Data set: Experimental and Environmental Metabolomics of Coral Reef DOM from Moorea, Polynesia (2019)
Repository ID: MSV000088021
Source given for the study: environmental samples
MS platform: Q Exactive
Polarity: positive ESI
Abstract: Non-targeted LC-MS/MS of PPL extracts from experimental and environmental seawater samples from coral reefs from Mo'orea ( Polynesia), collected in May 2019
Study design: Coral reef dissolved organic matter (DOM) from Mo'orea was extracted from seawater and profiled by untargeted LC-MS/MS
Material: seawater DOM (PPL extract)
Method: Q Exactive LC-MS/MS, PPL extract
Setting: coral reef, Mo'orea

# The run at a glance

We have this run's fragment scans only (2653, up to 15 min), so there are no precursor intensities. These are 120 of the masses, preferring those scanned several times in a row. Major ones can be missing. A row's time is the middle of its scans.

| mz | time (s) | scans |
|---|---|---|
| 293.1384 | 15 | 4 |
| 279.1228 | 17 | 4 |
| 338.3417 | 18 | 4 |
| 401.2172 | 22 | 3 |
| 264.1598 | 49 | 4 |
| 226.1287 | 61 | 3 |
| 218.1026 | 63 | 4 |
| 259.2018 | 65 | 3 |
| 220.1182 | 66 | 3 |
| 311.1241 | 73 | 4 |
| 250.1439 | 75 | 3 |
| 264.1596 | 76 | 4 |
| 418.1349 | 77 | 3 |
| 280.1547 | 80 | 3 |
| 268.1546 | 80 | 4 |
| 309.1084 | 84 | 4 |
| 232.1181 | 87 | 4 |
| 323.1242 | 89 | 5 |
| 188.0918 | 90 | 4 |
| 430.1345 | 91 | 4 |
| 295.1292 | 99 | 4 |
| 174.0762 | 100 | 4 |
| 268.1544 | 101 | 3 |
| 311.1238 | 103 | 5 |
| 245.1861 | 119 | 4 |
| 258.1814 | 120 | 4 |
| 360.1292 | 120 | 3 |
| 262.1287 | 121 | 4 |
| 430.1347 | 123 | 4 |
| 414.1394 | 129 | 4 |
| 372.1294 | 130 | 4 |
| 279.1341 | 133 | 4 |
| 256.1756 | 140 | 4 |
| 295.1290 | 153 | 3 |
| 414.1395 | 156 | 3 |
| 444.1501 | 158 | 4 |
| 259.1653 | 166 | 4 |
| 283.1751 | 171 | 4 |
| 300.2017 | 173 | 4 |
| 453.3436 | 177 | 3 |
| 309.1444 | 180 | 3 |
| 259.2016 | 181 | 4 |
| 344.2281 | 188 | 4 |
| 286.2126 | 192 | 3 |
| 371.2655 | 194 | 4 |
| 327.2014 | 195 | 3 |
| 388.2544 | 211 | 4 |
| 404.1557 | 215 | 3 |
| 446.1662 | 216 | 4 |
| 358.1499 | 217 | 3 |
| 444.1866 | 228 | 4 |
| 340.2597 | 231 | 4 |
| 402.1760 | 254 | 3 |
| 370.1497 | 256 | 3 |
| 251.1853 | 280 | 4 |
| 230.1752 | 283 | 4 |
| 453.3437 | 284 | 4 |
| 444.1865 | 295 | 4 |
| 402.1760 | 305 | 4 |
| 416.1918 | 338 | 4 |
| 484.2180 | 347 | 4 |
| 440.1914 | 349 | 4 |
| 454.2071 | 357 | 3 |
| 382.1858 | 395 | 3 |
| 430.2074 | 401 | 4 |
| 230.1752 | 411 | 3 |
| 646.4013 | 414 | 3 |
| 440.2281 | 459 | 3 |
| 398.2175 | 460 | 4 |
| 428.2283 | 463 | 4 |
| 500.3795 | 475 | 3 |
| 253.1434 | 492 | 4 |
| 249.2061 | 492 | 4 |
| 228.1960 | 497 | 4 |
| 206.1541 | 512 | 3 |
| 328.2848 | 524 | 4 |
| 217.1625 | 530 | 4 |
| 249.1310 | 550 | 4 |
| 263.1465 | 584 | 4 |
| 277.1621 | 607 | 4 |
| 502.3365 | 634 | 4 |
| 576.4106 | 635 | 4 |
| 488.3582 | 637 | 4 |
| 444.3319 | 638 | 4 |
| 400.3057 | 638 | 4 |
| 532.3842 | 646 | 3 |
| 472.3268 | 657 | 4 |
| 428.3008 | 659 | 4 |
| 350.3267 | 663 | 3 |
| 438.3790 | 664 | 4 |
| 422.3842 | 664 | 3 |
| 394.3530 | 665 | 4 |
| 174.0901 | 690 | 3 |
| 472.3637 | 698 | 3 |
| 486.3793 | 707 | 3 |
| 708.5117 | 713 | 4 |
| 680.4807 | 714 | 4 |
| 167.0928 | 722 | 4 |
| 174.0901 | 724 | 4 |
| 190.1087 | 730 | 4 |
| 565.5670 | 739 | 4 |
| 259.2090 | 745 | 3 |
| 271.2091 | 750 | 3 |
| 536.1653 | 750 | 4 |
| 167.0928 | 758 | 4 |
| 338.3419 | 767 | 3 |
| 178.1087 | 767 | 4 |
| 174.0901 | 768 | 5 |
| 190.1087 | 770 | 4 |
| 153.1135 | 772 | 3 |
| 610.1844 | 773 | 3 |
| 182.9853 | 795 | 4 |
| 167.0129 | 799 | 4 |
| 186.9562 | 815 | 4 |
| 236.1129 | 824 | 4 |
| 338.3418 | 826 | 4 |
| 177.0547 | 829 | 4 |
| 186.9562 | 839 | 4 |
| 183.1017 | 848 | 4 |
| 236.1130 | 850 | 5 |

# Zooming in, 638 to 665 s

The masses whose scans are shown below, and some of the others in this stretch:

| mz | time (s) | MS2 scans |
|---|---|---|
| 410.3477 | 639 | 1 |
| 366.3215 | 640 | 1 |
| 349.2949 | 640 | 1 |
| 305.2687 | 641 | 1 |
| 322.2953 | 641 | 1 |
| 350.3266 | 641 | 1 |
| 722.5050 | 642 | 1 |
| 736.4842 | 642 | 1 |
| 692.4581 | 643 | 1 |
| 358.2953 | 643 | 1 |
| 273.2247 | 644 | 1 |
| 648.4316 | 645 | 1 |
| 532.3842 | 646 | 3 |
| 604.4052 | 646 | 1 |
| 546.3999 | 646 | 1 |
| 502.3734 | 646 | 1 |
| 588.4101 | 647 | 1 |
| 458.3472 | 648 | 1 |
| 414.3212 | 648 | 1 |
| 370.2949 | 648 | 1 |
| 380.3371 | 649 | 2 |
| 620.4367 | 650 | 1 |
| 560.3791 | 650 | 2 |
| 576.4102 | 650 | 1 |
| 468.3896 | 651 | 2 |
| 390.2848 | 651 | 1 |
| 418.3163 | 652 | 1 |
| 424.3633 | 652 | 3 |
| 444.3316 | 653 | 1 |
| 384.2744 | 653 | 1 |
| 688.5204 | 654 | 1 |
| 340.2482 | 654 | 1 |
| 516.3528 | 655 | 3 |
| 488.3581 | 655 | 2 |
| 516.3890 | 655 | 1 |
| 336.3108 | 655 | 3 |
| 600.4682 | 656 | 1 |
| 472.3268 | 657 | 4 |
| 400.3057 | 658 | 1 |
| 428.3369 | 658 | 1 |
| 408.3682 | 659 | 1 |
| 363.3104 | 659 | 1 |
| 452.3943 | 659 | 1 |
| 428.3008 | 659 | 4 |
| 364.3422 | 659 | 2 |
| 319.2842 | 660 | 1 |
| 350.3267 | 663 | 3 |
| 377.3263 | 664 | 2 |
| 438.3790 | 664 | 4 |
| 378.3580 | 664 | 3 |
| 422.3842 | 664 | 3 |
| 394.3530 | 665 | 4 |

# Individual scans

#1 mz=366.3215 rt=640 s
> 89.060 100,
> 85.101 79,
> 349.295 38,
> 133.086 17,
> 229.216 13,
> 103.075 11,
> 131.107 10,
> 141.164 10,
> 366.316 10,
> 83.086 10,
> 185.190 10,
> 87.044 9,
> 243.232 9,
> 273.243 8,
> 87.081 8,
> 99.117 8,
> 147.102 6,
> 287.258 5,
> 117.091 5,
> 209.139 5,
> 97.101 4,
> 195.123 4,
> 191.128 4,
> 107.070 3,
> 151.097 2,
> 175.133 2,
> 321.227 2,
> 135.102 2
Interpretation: Ion C19H44NO5+, likely [M+NH4]+ of C19H40O5; structure open. Likely class: Organooxygen compounds.
Assigned peaks:
- 349.295 C19H41O5+ (NH3 lost)
- 287.258 C17H35O3+
- 273.243 C16H33O3+
- 209.139 C9H21O5+
- 195.123 C8H19O5+
- 185.190 C12H25O+
- 147.102 C7H15O3+
- 141.164 C10H21+
- 131.107 C7H15O2+
- 117.091 C6H13O2+
- 103.075 C5H11O2+
- 99.117 C7H15+
- 97.101 C7H13+
- 87.081 C5H11O+
- 87.044 C4H7O2+
- 85.101 C6H13+
- 83.086 C6H11+

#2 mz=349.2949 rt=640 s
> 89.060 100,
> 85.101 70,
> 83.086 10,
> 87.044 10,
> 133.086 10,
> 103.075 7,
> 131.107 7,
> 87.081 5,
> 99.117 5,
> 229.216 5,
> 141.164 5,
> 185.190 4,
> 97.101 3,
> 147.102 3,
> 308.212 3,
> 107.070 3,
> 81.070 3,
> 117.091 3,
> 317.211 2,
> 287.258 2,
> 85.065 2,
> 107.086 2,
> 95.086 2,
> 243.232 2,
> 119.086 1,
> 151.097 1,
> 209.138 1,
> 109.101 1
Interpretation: Appears at about the same time as scan 1, and the two masses fit one molecule, C19H40O5, as [M+NH4]+ there and [M+H]+ here. The ion is then C19H41O5+.
Assigned peaks:
- 229.216 C14H29O2+
- 141.164 C10H21+
- 131.107 C7H15O2+
- 103.075 C5H11O2+
- 99.117 C7H15+
- 87.081 C5H11O+
- 87.044 C4H7O2+
- 85.101 C6H13+
- 83.086 C6H11+

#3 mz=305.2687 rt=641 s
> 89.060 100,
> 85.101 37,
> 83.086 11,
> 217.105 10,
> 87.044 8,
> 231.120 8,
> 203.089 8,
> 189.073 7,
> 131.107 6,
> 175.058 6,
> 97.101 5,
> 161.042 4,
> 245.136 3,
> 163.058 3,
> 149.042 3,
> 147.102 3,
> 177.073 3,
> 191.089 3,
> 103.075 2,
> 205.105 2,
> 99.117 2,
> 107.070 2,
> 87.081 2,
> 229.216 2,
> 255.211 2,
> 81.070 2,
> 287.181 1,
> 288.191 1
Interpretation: Ion C17H37O4+, likely [M+H]+ of C17H36O4; structure open. Likely class: Organooxygen compounds.
Ranked candidates for C17H36O4 [M+H]+:
- CCCCCCCCCCOCCOCCOCC(C)O (in silico): 17%
- CCCCCCCCCCOCCOCCOCCCO (in silico): 3%
- none of these: 80%
Assigned peaks:
- 131.107 C7H15O2+
- 97.101 C7H13+
- 87.044 C4H7O2+
- 85.101 C6H13+
- 83.086 C6H11+

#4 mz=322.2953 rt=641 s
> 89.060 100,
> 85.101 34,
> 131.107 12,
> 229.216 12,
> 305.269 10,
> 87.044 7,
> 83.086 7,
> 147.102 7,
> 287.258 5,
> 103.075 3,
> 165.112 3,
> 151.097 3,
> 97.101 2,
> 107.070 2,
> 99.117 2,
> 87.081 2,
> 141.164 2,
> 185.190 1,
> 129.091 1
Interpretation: Elutes with scan 3, and the two masses fit one molecule, C17H36O4, as [M+H]+ there and [M+NH4]+ here. The ion is then C17H40NO4+.
Ranked candidates for C17H36O4 [M+NH4]+:
- CCCCCCCCCCOCCOCCOCC(C)O (in silico): 16%
- none of these: 84%
Assigned peaks:
- 305.269 C17H37O4+ (NH3 lost)
- 287.258 C17H35O3+ (H2O + NH3 lost)
- 229.216 C14H29O2+
- 147.102 C7H15O3+
- 131.107 C7H15O2+
- 87.044 C4H7O2+
- 85.101 C6H13+
- 83.086 C6H11+

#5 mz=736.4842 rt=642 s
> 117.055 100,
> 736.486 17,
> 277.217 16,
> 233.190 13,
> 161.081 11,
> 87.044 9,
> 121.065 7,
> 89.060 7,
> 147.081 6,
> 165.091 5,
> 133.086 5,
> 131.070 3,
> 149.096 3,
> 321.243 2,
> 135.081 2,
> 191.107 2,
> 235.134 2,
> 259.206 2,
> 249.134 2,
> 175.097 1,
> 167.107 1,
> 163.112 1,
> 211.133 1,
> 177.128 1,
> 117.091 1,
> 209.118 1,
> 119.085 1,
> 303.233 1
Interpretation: Ion C37H70NO13+, likely [M+NH4]+ of C37H66O13; structure open.
Ranked candidates for C37H66O13 [M+NH4]+:
- CCCCCCCCc1ccc(OCCOCCOCCOCCOCCOCCOCCOCCOCCOCCOCC(=O)OC)cc1: 21%
- COC(=O)COCCOCCOCCOCCOCCOCCOCCOCCOCCOCCOc1ccc(C(C)(C)CC(C)(C)C)cc1 (in silico): 7%
- none of these: 72%
Assigned peaks:
- 736.486 C37H70NO13+ precursor
- 277.217 C18H29O2+
- 233.190 C16H25O+
- 165.091 C10H13O2+
- 161.081 C7H13O4+
- 147.081 C10H11O+
- 133.086 C6H13O3+
- 121.065 C8H9O+
- 117.055 C5H9O3+
- 89.060 C4H9O2+
- 87.044 C4H7O2+

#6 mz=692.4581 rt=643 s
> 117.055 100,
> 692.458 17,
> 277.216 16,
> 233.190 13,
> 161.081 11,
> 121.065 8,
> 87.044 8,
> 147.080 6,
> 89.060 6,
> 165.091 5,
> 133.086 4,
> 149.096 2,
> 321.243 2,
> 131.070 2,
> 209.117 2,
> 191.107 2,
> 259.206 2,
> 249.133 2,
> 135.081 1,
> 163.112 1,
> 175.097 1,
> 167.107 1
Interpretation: Ion C35H66NO12+, likely [M+NH4]+ of C35H62O12; structure open. Likely class: Benzene and substituted derivatives.
Ranked candidates for C35H62O12 [M+NH4]+:
- COC(=O)COCCOCCOCCOCCOCCOCCOCCOCCOCCOc1ccc(C(C)(C)CC(C)(C)C)cc1 (in silico): 20%
- CCCCCCCCc1ccc(OCCOCCOCCOCCOCCOCCOCCOCCOCCOCC(=O)OC)cc1: 6%
- none of these: 74%
Assigned peaks:
- 692.458 C35H66NO12+ precursor
- 277.216 C18H29O2+
- 233.190 C16H25O+
- 165.091 C10H13O2+
- 161.081 C7H13O4+
- 147.080 C10H11O+
- 121.065 C8H9O+
- 117.055 C5H9O3+
- 89.060 C4H9O2+
- 87.044 C4H7O2+

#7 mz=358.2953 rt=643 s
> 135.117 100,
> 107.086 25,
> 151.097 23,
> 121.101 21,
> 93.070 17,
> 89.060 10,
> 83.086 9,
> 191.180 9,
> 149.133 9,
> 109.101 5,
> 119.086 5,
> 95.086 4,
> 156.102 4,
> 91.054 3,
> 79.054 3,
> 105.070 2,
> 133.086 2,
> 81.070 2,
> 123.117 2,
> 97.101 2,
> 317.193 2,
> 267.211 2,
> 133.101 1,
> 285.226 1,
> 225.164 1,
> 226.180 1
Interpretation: Composition C20H40NO4+; not identified further.
Assigned peaks:
- 191.180 C14H23+
- 151.097 C6H15O4+
- 149.133 C11H17+
- 135.117 C10H15+
- 121.101 C9H13+
- 119.086 C9H11+
- 109.101 C8H13+
- 107.086 C8H11+
- 95.086 C7H11+
- 93.070 C7H9+
- 83.086 C6H11+

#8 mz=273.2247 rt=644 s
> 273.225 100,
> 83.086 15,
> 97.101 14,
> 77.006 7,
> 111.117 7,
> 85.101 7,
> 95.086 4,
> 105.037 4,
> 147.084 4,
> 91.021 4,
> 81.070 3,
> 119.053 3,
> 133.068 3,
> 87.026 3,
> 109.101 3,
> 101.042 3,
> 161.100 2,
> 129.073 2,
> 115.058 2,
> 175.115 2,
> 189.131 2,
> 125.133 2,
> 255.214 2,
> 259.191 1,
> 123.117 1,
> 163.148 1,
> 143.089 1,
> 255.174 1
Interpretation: Ion C16H33OS+, likely [M+H]+ of C16H32OS; structure open.
Assigned peaks:
- 273.225 C16H33OS+ precursor
- 255.214 C16H31S+ (H2O lost)
- 189.131 C10H21OS+ (C6H12 lost)
- 175.115 C9H19OS+ (C7H14 lost)
- 161.100 C8H17OS+
- 147.084 C7H15OS+
- 143.089 C8H15S+
- 133.068 C6H13OS+
- 129.073 C7H13S+
- 125.133 C9H17+
- 123.117 C9H15+
- 119.053 C5H11OS+
- 115.058 C6H11S+
- 111.117 C8H15+
- 109.101 C8H13+
- 105.037 C4H9OS+
- 101.042 C5H9S+
- 97.101 C7H13+
- 95.086 C7H11+
- 91.021 C3H7OS+
- 87.026 C4H7S+
- 85.101 C6H13+
- 83.086 C6H11+
- 81.070 C6H9+
- 77.006 C2H5OS+

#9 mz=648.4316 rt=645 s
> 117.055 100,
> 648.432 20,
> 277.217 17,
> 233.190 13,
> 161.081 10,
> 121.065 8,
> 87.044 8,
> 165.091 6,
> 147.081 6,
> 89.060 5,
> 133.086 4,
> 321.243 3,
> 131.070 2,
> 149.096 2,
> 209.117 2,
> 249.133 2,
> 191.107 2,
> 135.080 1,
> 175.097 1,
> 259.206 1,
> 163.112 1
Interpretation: Ion C33H62NO11+, likely [M+NH4]+ of C33H58O11; structure open. Likely class: Benzene and substituted derivatives.
Ranked candidates for C33H58O11 [M+NH4]+:
- COC(=O)COCCOCCOCCOCCOCCOCCOCCOCCOc1ccc(C(C)(C)CC(C)(C)C)cc1 (in silico): 19%
- CCCCCCCCc1ccc(OCCOCCOCCOCCOCCOCCOCCOCCOCC(=O)OC)cc1: 4%
- none of these: 77%
Assigned peaks:
- 648.432 C33H62NO11+ precursor
- 277.217 C18H29O2+
- 233.190 C16H25O+
- 165.091 C10H13O2+
- 161.081 C7H13O4+
- 147.081 C10H11O+
- 121.065 C8H9O+
- 117.055 C5H9O3+
- 89.060 C4H9O2+
- 87.044 C4H7O2+

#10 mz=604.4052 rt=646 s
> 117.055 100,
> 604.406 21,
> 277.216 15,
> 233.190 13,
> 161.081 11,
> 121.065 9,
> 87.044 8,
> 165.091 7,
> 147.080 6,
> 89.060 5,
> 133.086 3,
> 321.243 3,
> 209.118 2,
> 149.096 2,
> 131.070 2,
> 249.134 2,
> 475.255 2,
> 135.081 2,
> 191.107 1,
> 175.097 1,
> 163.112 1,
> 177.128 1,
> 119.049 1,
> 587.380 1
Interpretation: Ion C31H58NO10+, likely [M+NH4]+ of C31H54O10; structure open. Likely class: Benzene and substituted derivatives.
Ranked candidates for C31H54O10 [M+NH4]+:
- COC(=O)COCCOCCOCCOCCOCCOCCOCCOc1ccc(C(C)(C)CC(C)(C)C)cc1 (in silico): 17%
- CCCCCCCCc1ccc(OCCOCCOCCOCCOCCOCCOCCOCC(=O)OC)cc1: 10%
- none of these: 73%
Assigned peaks:
- 604.406 C31H58NO10+ precursor
- 277.216 C18H29O2+
- 233.190 C16H25O+
- 165.091 C10H13O2+
- 161.081 C7H13O4+
- 147.080 C10H11O+
- 121.065 C8H9O+
- 117.055 C5H9O3+
- 89.060 C4H9O2+
- 87.044 C4H7O2+

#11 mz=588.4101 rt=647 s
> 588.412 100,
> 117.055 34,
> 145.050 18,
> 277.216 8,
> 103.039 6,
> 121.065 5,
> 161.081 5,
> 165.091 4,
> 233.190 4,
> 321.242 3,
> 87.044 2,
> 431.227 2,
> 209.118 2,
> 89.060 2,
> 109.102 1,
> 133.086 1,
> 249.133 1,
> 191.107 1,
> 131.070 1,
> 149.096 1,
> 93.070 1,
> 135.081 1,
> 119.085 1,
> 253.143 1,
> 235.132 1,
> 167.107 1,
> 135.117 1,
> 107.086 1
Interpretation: Ion formula probably C31H58NO9+.
Assigned peaks:
- 588.412 C31H58NO9+ precursor
- 431.227 C21H35O9+
- 321.242 C20H33O3+
- 277.216 C18H29O2+
- 249.133 C11H21O6+
- 233.190 C16H25O+
- 209.118 C12H17O3+
- 165.091 C10H13O2+
- 161.081 C7H13O4+
- 145.050 C6H9O4+
- 121.065 C8H9O+
- 117.055 C5H9O3+
- 109.102 C8H13+
- 103.039 C4H7O3+
- 87.044 C4H7O2+

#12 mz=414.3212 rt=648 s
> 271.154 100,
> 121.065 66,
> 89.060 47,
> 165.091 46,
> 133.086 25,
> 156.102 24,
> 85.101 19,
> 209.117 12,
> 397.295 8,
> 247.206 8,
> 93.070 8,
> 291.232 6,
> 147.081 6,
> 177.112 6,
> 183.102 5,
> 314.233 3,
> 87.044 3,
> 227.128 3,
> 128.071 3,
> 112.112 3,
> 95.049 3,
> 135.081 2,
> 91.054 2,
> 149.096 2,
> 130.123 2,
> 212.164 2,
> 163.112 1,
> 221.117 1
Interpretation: Composition C23H44NO5+; not identified further.
Assigned peaks:
- 397.295 C23H41O5+ (NH3 lost)
- 271.154 C14H23O5+
- 209.117 C12H17O3+
- 183.102 C10H15O3+
- 165.091 C10H13O2+
- 156.102 C8H14NO2+
- 147.081 C10H11O+
- 121.065 C8H9O+
- 93.070 C7H9+
- 85.101 C6H13+

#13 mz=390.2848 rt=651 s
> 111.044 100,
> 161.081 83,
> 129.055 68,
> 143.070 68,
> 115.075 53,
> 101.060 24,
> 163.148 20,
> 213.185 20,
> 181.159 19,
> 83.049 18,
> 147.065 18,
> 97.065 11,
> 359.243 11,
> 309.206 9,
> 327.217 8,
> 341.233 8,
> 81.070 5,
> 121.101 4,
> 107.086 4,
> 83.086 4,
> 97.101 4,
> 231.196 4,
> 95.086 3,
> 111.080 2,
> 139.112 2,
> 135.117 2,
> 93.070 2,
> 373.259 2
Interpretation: Composition C20H40NO6+; not identified further. Likely class: Fatty Acyls.
Assigned peaks:
- 359.243 C19H35O6+ (CH5N lost)
- 341.233 C19H33O5+
- 327.217 C18H31O5+
- 309.206 C18H29O4+
- 213.185 C13H25O2+
- 181.159 C12H21O+
- 163.148 C12H19+
- 161.081 C7H13O4+
- 147.065 C6H11O4+
- 143.070 C7H11O3+
- 129.055 C6H9O3+
- 121.101 C9H13+
- 115.075 C6H11O2+
- 111.044 C6H7O2+
- 107.086 C8H11+
- 101.060 C5H9O2+
- 97.065 C6H9O+
- 83.049 C5H7O+
- 81.070 C6H9+

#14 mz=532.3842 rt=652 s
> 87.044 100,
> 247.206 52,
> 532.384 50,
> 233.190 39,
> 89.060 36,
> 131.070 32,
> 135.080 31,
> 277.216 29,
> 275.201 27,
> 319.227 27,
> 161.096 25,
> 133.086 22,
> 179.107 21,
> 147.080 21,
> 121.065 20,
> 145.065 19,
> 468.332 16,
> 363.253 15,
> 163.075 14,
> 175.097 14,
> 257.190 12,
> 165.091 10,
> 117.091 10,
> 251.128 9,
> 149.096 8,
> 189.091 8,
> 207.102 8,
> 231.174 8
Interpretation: Ion formula probably C28H54NO8+.
Assigned peaks:
- 532.384 C28H54NO8+ precursor
- 468.332 C26H46NO6+
- 277.216 C18H29O2+
- 275.201 C18H27O2+
- 257.190 C18H25O+
- 251.128 C14H19O4+
- 247.206 C17H27O+
- 233.190 C16H25O+
- 231.174 C16H23O+
- 207.102 C12H15O3+
- 189.091 C12H13O2+
- 179.107 C11H15O2+
- 175.097 C8H15O4+
- 165.091 C10H13O2+
- 163.075 C10H11O2+
- 161.096 C11H13O+
- 149.096 C10H13O+
- 147.080 C10H11O+
- 145.065 C10H9O+
- 135.080 C9H11O+
- 131.070 C6H11O3+
- 121.065 C8H9O+
- 117.091 C6H13O2+
- 87.044 C4H7O2+

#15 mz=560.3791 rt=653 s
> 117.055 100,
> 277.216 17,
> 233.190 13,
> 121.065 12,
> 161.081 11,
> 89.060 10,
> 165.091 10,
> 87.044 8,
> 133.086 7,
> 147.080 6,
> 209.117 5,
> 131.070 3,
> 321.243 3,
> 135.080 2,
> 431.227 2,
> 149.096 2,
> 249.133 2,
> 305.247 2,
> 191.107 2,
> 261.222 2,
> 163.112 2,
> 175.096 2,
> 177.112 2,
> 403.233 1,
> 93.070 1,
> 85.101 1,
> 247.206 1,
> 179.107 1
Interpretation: Ion C29H54NO9+, likely [M+NH4]+ of C29H50O9; structure open. Likely class: Benzene and substituted derivatives.
Ranked candidates for C29H50O9 [M+NH4]+:
- COC(=O)COCCOCCOCCOCCOCCOCCOc1ccc(C(C)(C)CC(C)(C)C)cc1 (in silico): 22%
- CCCCCCCCc1ccc(OCCOCCOCCOCCOCCOCCOCC(=O)OC)cc1: 4%
- none of these: 74%
Assigned peaks:
- 277.216 C18H29O2+
- 233.190 C16H25O+
- 209.117 C12H17O3+
- 165.091 C10H13O2+
- 161.081 C7H13O4+
- 147.080 C10H11O+
- 133.086 C6H13O3+
- 121.065 C8H9O+
- 117.055 C5H9O3+
- 89.060 C4H9O2+
- 87.044 C4H7O2+

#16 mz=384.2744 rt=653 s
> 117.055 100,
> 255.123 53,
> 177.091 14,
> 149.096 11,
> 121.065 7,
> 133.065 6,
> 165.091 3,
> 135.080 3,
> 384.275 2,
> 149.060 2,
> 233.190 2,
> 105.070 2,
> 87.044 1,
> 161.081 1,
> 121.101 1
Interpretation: Composition C21H38NO5+; not identified further. Likely class: Benzene and substituted derivatives.
Assigned peaks:
- 384.275 C21H38NO5+ precursor
- 255.123 C13H19O5+
- 177.091 C11H13O2+
- 149.096 C10H13O+
- 133.065 C9H9O+
- 121.065 C8H9O+
- 117.055 C5H9O3+

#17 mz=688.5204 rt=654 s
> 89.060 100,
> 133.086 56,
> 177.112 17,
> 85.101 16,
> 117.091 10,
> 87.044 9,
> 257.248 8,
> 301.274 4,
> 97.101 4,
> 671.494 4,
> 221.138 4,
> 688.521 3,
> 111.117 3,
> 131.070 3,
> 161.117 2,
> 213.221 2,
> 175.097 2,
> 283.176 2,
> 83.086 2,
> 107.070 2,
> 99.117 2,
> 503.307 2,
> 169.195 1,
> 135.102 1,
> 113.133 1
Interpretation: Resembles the [M+NH4]+ spectrum of Polidocanol (CCCCCCCCCCCCOCCOCCOCCOCCOCCOCCOCCOCCOCCO, m/z 600.4681); the precursor differs by +C4H8O2. So [M+NH4]+ of C34H70O12. The formula is firmer than the structure.
Assigned peaks:
- 688.521 C34H74NO12+ precursor
- 671.494 C34H71O12+ (NH3 lost)
- 503.307 C22H47O12+
- 301.274 C18H37O3+
- 283.176 C12H27O7+
- 257.248 C16H33O2+
- 221.138 C10H21O5+
- 213.221 C14H29O+
- 177.112 C8H17O4+
- 175.097 C8H15O4+
- 169.195 C12H25+
- 161.117 C8H17O3+
- 135.102 C6H15O3+
- 133.086 C6H13O3+
- 131.070 C6H11O3+
- 117.091 C6H13O2+
- 113.133 C8H17+
- 111.117 C8H15+
- 107.070 C4H11O3+
- 99.117 C7H15+
- 97.101 C7H13+
- 89.060 C4H9O2+
- 87.044 C4H7O2+
- 85.101 C6H13+
- 83.086 C6H11+

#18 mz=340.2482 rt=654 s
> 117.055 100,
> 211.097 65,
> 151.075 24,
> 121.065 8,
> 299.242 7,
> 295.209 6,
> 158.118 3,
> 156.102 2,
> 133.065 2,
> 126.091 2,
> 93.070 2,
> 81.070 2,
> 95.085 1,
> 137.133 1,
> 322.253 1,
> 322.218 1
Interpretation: Composition C19H34NO4+; not identified further. Likely class: Benzene and substituted derivatives.
Assigned peaks:
- 211.097 C11H15O4+
- 151.075 C9H11O2+
- 121.065 C8H9O+
- 117.055 C5H9O3+

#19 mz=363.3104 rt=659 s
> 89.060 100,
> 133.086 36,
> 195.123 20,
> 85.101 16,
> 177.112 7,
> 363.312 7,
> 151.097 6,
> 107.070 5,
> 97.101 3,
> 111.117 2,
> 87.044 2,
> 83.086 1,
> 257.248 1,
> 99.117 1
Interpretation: Composition C20H43O5+; not identified further. Likely class: Organooxygen compounds.
Assigned peaks:
- 363.312 C20H43O5+ precursor
- 195.123 C8H19O5+
- 151.097 C6H15O4+
- 107.070 C4H11O3+
- 85.101 C6H13+

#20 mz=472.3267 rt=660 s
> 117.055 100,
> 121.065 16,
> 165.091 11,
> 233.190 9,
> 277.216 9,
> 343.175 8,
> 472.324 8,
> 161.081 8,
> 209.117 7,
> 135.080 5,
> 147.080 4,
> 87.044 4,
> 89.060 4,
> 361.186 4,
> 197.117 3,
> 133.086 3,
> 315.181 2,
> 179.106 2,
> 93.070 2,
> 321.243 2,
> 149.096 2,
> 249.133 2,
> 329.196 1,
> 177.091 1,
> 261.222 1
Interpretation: Ion C25H46NO7+, likely [M+NH4]+ of C25H42O7; structure open. Likely class: Benzene and substituted derivatives.
Ranked candidates for C25H42O7 [M+NH4]+:
- COC(=O)COCCOCCOCCOCCOc1ccc(C(C)(C)CC(C)(C)C)cc1 (in silico): 21%
- CCCCCCCCc1ccc(OCCOCCOCCOCCOCC(=O)OC)cc1: 4%
- none of these: 75%
Assigned peaks:
- 472.324 C25H46NO7+ precursor
- 343.175 C17H27O7+
- 277.216 C18H29O2+
- 233.190 C16H25O+
- 209.117 C12H17O3+
- 165.091 C10H13O2+
- 161.081 C7H13O4+
- 147.080 C10H11O+
- 135.080 C9H11O+
- 121.065 C8H9O+
- 117.055 C5H9O3+
- 87.044 C4H7O2+

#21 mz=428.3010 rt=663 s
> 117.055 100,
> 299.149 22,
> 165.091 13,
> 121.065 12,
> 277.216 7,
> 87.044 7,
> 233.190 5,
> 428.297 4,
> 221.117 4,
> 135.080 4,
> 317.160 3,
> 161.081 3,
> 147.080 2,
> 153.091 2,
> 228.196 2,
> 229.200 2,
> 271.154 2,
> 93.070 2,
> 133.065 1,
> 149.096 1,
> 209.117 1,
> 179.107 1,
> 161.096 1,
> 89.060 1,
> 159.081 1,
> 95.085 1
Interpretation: Ion C23H42NO6+, likely [M+NH4]+ of C23H38O6; structure open. Likely class: Benzene and substituted derivatives.
Ranked candidates for C23H38O6 [M+NH4]+:
- COC(=O)COCCOCCOCCOc1ccc(C(C)(C)CC(C)(C)C)cc1 (in silico): 20%
- CCCCCCCCc1ccc(OCCOCCOCCOCC(=O)OC)cc1: 4%
- none of these: 76%
Assigned peaks:
- 428.297 C23H42NO6+ precursor
- 299.149 C15H23O6+
- 277.216 C18H29O2+
- 233.190 C16H25O+
- 221.117 C13H17O3+
- 165.091 C10H13O2+
- 121.065 C8H9O+
- 117.055 C5H9O3+
- 87.044 C4H7O2+

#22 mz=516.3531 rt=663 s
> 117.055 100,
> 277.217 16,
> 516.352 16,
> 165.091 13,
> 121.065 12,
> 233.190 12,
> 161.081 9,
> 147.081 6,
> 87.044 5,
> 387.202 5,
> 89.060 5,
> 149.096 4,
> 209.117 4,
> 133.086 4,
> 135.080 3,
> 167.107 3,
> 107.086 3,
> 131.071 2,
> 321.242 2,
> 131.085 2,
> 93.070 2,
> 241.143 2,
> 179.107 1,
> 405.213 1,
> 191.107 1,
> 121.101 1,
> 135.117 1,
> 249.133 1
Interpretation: Ion C27H50NO8+, likely [M+NH4]+ of C27H46O8; structure open. Likely class: Benzene and substituted derivatives.
Ranked candidates for C27H46O8 [M+NH4]+:
- COC(=O)COCCOCCOCCOCCOCCOc1ccc(C(C)(C)CC(C)(C)C)cc1 (in silico): 23%
- none of these: 77%
Assigned peaks:
- 516.352 C27H50NO8+ precursor
- 387.202 C19H31O8+
- 277.217 C18H29O2+
- 233.190 C16H25O+
- 165.091 C10H13O2+
- 161.081 C7H13O4+
- 149.096 C10H13O+
- 147.081 C10H11O+
- 121.065 C8H9O+
- 117.055 C5H9O3+
- 87.044 C4H7O2+

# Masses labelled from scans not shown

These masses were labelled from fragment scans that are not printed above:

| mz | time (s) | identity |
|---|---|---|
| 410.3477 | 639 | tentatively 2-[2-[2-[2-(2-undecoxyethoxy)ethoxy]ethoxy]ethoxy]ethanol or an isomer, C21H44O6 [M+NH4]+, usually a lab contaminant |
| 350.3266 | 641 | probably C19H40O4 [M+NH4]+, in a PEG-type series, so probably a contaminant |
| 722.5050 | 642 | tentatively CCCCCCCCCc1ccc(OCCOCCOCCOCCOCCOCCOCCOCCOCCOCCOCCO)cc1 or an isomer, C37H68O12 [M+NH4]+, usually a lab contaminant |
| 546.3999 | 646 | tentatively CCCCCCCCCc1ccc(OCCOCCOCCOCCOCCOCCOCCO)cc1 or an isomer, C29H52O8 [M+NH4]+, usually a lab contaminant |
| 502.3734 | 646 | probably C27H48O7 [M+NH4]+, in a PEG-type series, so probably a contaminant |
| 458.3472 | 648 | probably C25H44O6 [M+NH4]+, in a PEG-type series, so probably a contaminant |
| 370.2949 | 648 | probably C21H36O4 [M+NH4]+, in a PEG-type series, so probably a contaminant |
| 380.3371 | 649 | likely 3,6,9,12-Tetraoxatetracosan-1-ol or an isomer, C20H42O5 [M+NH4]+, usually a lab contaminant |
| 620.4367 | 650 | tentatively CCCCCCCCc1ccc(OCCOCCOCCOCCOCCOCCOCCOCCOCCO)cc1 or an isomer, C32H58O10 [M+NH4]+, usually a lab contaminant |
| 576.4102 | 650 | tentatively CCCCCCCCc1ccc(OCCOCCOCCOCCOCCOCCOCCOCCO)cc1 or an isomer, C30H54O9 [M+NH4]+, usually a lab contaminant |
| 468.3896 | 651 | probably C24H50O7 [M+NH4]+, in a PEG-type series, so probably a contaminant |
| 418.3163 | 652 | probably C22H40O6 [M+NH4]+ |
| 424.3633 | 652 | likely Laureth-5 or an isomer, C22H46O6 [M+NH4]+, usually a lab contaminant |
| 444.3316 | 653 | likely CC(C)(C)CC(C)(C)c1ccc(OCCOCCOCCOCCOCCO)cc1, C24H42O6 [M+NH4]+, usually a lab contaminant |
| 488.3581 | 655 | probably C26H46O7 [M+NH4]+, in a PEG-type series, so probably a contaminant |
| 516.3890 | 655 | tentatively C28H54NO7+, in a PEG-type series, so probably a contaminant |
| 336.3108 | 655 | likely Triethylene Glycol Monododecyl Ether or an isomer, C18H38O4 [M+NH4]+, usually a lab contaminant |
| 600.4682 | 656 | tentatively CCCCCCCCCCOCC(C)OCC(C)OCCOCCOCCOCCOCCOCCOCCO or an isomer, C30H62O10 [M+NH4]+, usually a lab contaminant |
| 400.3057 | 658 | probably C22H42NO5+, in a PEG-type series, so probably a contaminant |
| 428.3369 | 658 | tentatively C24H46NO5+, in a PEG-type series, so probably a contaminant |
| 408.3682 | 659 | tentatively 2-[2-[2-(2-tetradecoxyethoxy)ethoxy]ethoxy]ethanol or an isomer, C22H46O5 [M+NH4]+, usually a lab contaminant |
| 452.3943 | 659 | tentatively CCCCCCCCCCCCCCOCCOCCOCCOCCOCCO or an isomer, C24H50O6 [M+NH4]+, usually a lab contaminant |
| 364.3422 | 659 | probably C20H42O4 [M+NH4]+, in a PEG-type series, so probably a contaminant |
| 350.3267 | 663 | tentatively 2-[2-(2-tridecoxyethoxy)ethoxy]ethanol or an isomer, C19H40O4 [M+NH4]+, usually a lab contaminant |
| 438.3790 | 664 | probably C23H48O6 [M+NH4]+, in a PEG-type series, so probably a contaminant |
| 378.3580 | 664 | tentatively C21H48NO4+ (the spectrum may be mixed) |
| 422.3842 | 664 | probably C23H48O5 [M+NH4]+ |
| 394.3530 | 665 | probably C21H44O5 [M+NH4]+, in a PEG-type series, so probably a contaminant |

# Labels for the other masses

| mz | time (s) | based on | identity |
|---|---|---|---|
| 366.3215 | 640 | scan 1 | probably C19H40O5 [M+NH4]+ |
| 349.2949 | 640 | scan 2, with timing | probably [M+H]+ of the molecule that gives 366.3215 (C19H40O5) |
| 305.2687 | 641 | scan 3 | probably C17H36O4 [M+H]+ |
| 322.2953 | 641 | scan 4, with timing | probably [M+NH4]+ of the molecule that gives 305.2687 (C17H36O4) |
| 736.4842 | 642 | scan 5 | probably C37H66O13 [M+NH4]+, in a PEG-type series, so probably a contaminant |
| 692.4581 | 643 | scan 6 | probably C35H62O12 [M+NH4]+, in a PEG-type series, so probably a contaminant |
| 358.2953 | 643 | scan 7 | C20H40NO4+ |
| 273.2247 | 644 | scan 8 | probably C16H32OS [M+H]+ |
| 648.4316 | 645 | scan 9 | probably C33H58O11 [M+NH4]+, in a PEG-type series, so probably a contaminant |
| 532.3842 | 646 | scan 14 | tentatively C28H54NO8+, in a PEG-type series, so probably a contaminant |
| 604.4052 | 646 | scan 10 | probably C31H54O10 [M+NH4]+, in a PEG-type series, so probably a contaminant |
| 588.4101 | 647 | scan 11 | tentatively C31H58NO9+ |
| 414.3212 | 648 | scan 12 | C23H44NO5+, in a PEG-type series, so probably a contaminant |
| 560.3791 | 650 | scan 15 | probably C29H50O9 [M+NH4]+, in a PEG-type series, so probably a contaminant |
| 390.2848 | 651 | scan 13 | C20H40NO6+ |
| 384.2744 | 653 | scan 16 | C21H38NO5+, in a PEG-type series, so probably a contaminant |
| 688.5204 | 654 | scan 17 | probably C34H70O12 [M+NH4]+ |
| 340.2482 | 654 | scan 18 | C19H34NO4+, in a PEG-type series, so probably a contaminant |
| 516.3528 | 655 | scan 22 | probably C27H46O8 [M+NH4]+, in a PEG-type series, so probably a contaminant |
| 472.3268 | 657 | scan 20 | probably C25H42O7 [M+NH4]+, in a PEG-type series, so probably a contaminant |
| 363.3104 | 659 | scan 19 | C20H43O5+ |
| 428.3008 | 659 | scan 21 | probably C23H38O6 [M+NH4]+, in a PEG-type series, so probably a contaminant |
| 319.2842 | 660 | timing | probably [M+H]+ of the molecule that gives 336.3108 (likely Triethylene Glycol Monododecyl Ether or an isomer), usually a lab contaminant |
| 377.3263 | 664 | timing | probably [M+H]+ of the molecule that gives 394.3530 (C21H44O5), in a PEG-type series, so probably a contaminant |

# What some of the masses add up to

- At 640 s, 2 masses probably come from one molecule, C19H40O5: 366.3215 [M+NH4]+ and 349.2949 [M+H]+.
- At 641 s, 2 masses probably come from one molecule, C17H36O4: 305.2687 [M+H]+ and 322.2953 [M+NH4]+.
- At 655 s, 2 masses probably come from one molecule, likely Triethylene Glycol Monododecyl Ether or an isomer (C18H38O4), usually a lab contaminant: 336.3108 [M+NH4]+ and 319.2842 [M+H]+.
- At 665 s, 2 masses probably come from one molecule, C21H44O5, in a PEG-type series, so probably a contaminant: 394.3530 [M+NH4]+ and 377.3263 [M+H]+.